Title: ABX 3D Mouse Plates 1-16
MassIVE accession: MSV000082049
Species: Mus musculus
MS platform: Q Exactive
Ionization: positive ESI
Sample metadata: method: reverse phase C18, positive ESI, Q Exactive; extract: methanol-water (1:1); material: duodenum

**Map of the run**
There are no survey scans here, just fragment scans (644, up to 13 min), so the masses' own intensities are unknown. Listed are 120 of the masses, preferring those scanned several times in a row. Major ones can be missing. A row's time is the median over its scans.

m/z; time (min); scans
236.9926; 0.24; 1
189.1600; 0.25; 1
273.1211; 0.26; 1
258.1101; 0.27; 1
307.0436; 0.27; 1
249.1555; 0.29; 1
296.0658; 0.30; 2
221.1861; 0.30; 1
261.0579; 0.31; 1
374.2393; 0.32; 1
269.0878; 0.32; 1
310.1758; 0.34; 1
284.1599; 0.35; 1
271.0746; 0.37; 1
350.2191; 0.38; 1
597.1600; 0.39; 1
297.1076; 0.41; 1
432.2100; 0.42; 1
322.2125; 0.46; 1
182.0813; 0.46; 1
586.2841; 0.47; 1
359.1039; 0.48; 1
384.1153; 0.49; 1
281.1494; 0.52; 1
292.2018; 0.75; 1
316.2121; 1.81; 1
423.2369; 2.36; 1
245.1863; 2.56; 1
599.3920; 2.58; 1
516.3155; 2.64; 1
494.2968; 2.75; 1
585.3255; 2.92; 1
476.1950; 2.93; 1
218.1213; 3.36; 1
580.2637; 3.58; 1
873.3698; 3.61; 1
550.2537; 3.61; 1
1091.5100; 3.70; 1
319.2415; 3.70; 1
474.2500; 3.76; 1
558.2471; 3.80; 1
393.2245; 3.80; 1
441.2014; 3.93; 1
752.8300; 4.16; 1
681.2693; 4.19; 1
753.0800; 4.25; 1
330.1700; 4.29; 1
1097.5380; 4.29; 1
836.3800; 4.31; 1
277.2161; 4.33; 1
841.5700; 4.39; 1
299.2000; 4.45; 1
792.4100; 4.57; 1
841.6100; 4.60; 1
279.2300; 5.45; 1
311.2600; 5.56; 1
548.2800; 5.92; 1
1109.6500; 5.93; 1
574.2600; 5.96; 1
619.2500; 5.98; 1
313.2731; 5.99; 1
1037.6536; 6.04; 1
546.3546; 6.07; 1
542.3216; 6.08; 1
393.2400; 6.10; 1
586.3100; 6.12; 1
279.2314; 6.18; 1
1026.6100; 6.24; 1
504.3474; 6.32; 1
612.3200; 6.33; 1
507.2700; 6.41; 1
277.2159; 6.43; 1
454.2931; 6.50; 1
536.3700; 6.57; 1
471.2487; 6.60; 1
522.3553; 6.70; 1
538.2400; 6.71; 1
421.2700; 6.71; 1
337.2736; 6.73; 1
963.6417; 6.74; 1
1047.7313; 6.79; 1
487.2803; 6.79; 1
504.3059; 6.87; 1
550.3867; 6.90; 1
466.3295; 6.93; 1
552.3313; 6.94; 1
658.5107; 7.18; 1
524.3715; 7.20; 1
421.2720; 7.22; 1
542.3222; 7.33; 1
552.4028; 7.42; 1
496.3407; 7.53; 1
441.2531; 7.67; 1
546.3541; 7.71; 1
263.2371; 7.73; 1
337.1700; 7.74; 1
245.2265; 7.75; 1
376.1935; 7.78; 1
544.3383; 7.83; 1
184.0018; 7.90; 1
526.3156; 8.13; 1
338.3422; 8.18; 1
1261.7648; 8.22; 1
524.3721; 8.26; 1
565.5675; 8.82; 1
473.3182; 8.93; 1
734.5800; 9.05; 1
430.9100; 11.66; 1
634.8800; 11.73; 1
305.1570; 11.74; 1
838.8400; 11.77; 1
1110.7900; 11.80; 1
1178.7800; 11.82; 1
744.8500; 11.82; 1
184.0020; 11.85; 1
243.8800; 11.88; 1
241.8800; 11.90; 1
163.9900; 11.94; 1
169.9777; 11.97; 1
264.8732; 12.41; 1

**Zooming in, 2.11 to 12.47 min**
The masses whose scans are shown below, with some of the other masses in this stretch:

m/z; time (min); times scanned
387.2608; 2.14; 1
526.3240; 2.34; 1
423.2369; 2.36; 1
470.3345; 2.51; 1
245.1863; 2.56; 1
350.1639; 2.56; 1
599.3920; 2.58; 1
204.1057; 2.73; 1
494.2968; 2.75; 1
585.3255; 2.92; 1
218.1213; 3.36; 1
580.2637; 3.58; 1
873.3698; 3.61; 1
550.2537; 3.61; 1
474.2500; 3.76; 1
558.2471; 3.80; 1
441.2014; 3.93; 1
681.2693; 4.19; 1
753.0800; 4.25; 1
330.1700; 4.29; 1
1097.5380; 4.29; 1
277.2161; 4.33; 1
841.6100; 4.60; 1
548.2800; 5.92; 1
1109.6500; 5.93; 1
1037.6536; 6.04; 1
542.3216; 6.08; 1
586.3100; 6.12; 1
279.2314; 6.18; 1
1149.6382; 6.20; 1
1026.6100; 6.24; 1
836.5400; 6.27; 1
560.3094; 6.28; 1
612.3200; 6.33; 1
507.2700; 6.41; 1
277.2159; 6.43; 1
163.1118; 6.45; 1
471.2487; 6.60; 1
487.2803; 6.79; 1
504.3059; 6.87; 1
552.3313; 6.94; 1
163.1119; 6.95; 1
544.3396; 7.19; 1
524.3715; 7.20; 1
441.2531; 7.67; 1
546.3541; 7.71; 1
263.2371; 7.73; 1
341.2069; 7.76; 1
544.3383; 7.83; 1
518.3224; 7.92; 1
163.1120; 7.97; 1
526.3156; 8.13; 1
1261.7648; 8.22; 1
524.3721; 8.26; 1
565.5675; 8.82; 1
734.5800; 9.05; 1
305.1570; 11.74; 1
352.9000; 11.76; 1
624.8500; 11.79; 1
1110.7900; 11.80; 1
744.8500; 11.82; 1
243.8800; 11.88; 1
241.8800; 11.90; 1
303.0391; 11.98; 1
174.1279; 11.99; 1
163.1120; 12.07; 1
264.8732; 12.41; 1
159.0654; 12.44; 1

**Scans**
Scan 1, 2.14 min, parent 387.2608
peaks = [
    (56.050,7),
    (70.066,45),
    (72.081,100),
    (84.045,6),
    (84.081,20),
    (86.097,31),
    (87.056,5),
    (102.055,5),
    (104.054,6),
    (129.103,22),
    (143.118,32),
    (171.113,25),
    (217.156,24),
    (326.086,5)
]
Fragments: 143.118 C7H15N2O+, 86.097 C5H12N+, 72.081 C4H10N+, 70.066 C4H8N+. Ion C18H35N4O5+, likely [M+H]+ of C18H34N4O5; structure open. (p = 0.94) Class: Polypeptides.

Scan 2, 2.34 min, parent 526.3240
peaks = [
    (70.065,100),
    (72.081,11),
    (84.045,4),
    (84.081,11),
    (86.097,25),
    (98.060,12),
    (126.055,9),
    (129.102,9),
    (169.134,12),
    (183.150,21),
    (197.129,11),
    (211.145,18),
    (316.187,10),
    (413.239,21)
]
Assigned ions: 183.150 C10H19N2O+, 86.097 C5H12N+, 70.065 C4H8N+. Ion C25H44N5O7+, likely [M+H]+ of C25H43N5O7; structure open. (p = 0.98).
Ranked candidates for C25H43N5O7 [M+H]+:
CC(C)CC(N)C(=O)N1CCCC1C(=O)N1CCCC1C(=O)NC(C(=O)NC(C(=O)O)C(C)O)C(C)C (in silico) (0.11)
CCC(C)C(N)C(=O)N1CCCC1C(=O)N1CCCC1C(=O)NC(C(=O)NC(C(=O)O)C(C)O)C(C)C (in silico) (0.03)
other (0.86)

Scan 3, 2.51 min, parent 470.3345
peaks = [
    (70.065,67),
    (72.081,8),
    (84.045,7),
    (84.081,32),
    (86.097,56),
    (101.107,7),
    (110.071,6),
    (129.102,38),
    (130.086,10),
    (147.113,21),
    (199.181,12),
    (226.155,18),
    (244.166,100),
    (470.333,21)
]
Peaks explained: 244.166 C11H22N3O3+, 70.065 C4H8N+. The ion is C23H44N5O5+. (p = 1.00) Class: Polypeptides.

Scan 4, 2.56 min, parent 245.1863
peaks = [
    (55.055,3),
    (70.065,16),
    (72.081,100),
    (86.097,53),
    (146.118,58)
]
Assigned product ions: 146.118 C7H16NO2+, 86.097 C5H12N+, 72.081 C4H10N+, 70.065 C4H8N+. Ion C12H25N2O3+, likely [M+H]+ of C12H24N2O3; structure open. (p = 1.00) Class: Carboxylic acids and derivatives.

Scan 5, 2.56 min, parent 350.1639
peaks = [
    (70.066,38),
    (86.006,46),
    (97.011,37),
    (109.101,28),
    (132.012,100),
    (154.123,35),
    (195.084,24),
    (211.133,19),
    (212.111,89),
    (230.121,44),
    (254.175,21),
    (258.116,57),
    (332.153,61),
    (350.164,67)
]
Fragment formulas: 332.153 C15H26NO5S+, 258.116 C12H20NO3S+, 230.121 C11H20NO2S+, 212.111 C11H18NOS+, 132.012 C4H6NO2S+, 86.006 C3H4NS+. Ion C15H28NO6S+, likely [M+H]+ of C15H27NO6S; structure open. (p = 0.92).
Ranked candidates for C15H27NO6S [M+H]+:
O=C(CCCCCCCC1NC(C(=O)O)CS1)OCC(O)CO (in silico) (0.21)
other (0.79)

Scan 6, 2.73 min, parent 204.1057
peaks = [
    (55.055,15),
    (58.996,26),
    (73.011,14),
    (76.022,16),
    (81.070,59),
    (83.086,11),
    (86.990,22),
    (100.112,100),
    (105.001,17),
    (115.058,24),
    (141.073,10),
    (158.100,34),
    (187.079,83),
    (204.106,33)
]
Fragments: 187.079 C9H15O2S+, 158.100 C8H16NS+, 115.058 C6H11S+, 100.112 C6H14N+, 81.070 C6H9+, 58.996 C2H3S+. The ion is C9H18NO2S+. (p = 1.00) Class: Carboxylic acids and derivatives.

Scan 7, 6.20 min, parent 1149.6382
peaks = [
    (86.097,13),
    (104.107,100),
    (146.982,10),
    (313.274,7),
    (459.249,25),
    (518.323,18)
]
Small ions: 104.107 C5H14NO+, 86.097 C5H12N+.

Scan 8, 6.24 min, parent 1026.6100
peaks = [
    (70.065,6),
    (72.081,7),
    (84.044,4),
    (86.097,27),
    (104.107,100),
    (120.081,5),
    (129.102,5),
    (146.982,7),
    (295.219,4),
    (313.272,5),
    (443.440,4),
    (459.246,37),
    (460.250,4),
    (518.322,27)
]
Small ions: 120.081 C8H10N+, 104.107 C5H14NO+, 86.097 C5H12N+, 72.081 C4H10N+, 70.065 C4H8N+.

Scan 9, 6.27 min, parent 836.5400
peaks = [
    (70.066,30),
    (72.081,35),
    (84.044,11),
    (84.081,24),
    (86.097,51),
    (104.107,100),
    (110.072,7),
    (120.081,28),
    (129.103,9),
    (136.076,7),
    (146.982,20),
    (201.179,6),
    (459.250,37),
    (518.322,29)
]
Small ions: 120.081 C8H10N+, 104.107 C5H14NO+, 86.097 C5H12N+, 72.081 C4H10N+, 70.066 C4H8N+.

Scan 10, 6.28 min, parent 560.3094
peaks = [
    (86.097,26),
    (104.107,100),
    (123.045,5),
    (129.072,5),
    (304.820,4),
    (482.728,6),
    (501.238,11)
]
Mass differences fit C3H9N to 501.238. Peaks explained: 501.238 C23H43KO7P+, 123.045 C7H7O2+, 104.107 C5H14NO+, 86.097 C5H12N+. Likely the lipid LPC 18:1 (C26H52NO7P, [M+K]+). (p = 0.88)

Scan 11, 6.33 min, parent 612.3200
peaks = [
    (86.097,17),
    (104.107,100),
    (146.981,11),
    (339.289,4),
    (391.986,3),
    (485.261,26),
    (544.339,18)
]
Small ions: 104.107 C5H14NO+, 86.097 C5H12N+.

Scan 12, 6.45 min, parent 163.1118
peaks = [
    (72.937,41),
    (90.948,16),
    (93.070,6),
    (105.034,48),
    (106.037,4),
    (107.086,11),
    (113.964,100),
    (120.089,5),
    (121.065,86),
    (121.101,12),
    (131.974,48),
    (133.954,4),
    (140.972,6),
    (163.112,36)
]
Mass differences fit C2H2O to 121.101, C3H6 to 121.065. Peaks explained: 121.065 C8H9O+, 105.034 C7H5O+. Best ion formula, uncertain: C11H15O+.

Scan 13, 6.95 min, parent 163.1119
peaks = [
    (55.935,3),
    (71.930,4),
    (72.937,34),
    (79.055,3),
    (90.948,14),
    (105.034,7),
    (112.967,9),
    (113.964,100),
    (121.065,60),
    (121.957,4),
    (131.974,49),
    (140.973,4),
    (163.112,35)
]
Mass differences fit C3H6 to 121.065. Assigned product ions: 121.065 C8H9O+, 105.034 C7H5O+. Best ion formula, uncertain: C11H15O+. Some main peaks are unassigned, so the spectrum may be mixed.

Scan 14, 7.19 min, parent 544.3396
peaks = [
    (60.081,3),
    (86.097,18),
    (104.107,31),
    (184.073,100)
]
Assigned ions: 184.073 C5H15NO4P+, 104.107 C5H14NO+, 86.097 C5H12N+. A weak lead: LPC 20:4, C28H50NO7P, [M+H]+. (p = 0.61)

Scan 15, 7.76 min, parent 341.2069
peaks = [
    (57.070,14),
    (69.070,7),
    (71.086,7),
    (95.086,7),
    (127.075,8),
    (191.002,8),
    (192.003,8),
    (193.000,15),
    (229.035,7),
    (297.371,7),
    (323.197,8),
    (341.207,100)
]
Mass differences fit H2O to 323.197. Best ion formula, uncertain: C17H29N2O5+. The call may need more than this one scan. (p = 0.55)

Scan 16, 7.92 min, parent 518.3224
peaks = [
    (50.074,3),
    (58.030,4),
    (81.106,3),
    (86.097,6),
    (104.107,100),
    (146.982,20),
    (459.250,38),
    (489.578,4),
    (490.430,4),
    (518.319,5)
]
Mass differences fit C3H9N to 459.250. Assigned product ions: 459.250 C21H41NaO7P+, 146.982 C2H5NaO4P+, 104.107 C5H14NO+, 86.097 C5H12N+. Likely the lipid LPC 16:0 (C24H50NO7P, [M+Na]+). (p = 0.72)

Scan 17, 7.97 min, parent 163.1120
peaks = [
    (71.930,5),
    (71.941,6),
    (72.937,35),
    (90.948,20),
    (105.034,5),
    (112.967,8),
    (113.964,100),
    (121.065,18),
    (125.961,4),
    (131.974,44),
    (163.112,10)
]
Reads as inorganic or metal-containing ion. (p = 0.80)

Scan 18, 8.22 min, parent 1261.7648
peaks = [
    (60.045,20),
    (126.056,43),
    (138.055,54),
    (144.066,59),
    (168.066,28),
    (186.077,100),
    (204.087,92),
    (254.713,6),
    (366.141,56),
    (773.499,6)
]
Small ions: 168.066 C8H10NO3+, 144.066 C6H10NO3+, 138.055 C7H8NO2+, 126.056 C6H8NO2+, 60.045 C2H6NO+.

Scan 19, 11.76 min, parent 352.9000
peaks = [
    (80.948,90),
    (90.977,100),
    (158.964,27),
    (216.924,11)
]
Reads as inorganic or metal-containing ion. (p = 0.80)

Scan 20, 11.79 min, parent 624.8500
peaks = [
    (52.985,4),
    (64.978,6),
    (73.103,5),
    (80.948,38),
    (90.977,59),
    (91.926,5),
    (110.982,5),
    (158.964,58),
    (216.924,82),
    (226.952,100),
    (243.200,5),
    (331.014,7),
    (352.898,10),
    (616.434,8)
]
Reads as inorganic or metal-containing ion. (p = 0.80)

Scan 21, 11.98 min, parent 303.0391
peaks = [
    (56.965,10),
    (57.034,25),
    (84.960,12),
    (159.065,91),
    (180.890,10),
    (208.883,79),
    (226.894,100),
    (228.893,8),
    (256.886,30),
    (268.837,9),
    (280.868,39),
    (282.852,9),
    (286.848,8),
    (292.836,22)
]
Reads as inorganic or metal-containing ion. (p = 0.80)

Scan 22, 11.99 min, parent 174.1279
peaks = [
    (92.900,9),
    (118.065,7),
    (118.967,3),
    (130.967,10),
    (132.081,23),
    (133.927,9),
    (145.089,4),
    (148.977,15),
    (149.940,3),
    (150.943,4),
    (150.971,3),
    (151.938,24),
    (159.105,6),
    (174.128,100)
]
Mass differences fit C3H6 to 132.081, C4H8 to 118.065. Assigned product ions: 132.081 C9H10N+, 118.065 C8H8N+. The ion is C12H16N+.

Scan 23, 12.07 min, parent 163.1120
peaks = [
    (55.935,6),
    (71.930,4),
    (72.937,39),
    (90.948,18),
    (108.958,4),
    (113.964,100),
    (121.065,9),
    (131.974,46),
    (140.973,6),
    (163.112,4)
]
Reads as inorganic or metal-containing ion. (p = 0.80)

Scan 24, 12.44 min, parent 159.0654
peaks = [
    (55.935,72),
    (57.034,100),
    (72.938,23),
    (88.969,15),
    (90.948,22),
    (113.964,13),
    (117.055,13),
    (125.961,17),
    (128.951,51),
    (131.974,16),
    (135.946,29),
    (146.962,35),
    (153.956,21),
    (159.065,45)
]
Mass differences fit C2H2O to 117.055. Assigned product ions: 117.055 C5H9O3+, 57.034 C3H5O+. Best ion formula, uncertain: C7H11O4+. Some main peaks are unassigned, so the spectrum may be mixed.

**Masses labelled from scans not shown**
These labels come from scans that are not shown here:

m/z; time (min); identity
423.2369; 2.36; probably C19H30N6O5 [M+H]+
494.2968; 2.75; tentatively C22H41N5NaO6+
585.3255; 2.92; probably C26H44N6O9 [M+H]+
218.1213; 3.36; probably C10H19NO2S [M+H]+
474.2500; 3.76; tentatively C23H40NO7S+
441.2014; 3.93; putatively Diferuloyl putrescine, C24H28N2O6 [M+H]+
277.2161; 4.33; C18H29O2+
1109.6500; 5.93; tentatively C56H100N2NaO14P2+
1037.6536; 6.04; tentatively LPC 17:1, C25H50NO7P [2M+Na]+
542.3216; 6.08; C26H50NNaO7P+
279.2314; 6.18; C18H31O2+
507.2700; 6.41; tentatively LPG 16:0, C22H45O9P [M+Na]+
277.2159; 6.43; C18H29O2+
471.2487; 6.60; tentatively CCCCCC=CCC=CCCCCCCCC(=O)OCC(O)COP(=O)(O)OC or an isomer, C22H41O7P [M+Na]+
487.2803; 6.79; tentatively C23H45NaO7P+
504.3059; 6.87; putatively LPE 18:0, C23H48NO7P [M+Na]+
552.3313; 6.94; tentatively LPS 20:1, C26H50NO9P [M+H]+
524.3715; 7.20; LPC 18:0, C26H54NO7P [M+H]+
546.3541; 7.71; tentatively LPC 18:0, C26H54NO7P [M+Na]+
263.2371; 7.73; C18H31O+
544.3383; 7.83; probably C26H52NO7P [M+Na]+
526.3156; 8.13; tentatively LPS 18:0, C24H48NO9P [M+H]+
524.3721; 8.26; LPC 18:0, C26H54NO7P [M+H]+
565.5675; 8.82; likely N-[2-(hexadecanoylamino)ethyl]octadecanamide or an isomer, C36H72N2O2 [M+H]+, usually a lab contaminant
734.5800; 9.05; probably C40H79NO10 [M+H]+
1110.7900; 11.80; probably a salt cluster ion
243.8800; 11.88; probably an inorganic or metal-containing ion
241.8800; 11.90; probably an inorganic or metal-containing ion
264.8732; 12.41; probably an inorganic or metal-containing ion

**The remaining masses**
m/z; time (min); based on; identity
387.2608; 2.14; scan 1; probably C18H34N4O5 [M+H]+
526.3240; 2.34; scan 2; probably C25H43N5O7 [M+H]+
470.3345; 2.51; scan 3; C23H44N5O5+
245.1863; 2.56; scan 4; probably C12H24N2O3 [M+H]+
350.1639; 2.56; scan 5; probably C15H27NO6S [M+H]+
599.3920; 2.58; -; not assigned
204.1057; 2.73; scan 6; C9H18NO2S+
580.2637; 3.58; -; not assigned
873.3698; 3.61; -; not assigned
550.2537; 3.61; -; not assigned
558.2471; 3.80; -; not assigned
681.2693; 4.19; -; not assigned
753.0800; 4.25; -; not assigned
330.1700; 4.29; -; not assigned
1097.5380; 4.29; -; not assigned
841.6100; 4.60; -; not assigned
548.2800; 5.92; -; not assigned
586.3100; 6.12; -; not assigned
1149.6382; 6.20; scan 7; not assigned
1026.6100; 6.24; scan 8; not assigned
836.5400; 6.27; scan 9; not assigned
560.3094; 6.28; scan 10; likely LPC 18:1, C26H52NO7P [M+K]+
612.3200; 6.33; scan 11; not assigned
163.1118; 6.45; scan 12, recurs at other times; tentatively C11H15O+ (perhaps background, or a peak's tail)
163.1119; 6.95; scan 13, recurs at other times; tentatively C11H15O+ (the spectrum may be mixed) (perhaps background, or a peak's tail)
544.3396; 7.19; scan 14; tentatively LPC 20:4, C28H50NO7P [M+H]+
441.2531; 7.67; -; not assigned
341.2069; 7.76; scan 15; tentatively C17H29N2O5+
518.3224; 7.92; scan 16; likely LPC 16:0, C24H50NO7P [M+Na]+
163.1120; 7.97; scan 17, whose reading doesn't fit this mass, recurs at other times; not assigned (perhaps background, or a peak's tail)
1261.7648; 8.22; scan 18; not assigned
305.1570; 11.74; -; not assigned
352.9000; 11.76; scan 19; probably an inorganic or metal-containing ion
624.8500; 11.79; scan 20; probably an inorganic or metal-containing ion
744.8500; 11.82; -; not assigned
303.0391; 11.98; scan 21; probably an inorganic or metal-containing ion
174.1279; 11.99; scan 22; probably C12H16N+
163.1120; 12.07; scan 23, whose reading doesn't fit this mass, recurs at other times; not assigned (perhaps background, or a peak's tail)
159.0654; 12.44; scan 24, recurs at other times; tentatively C7H11O4+ (the spectrum may be mixed) (perhaps background, or a peak's tail)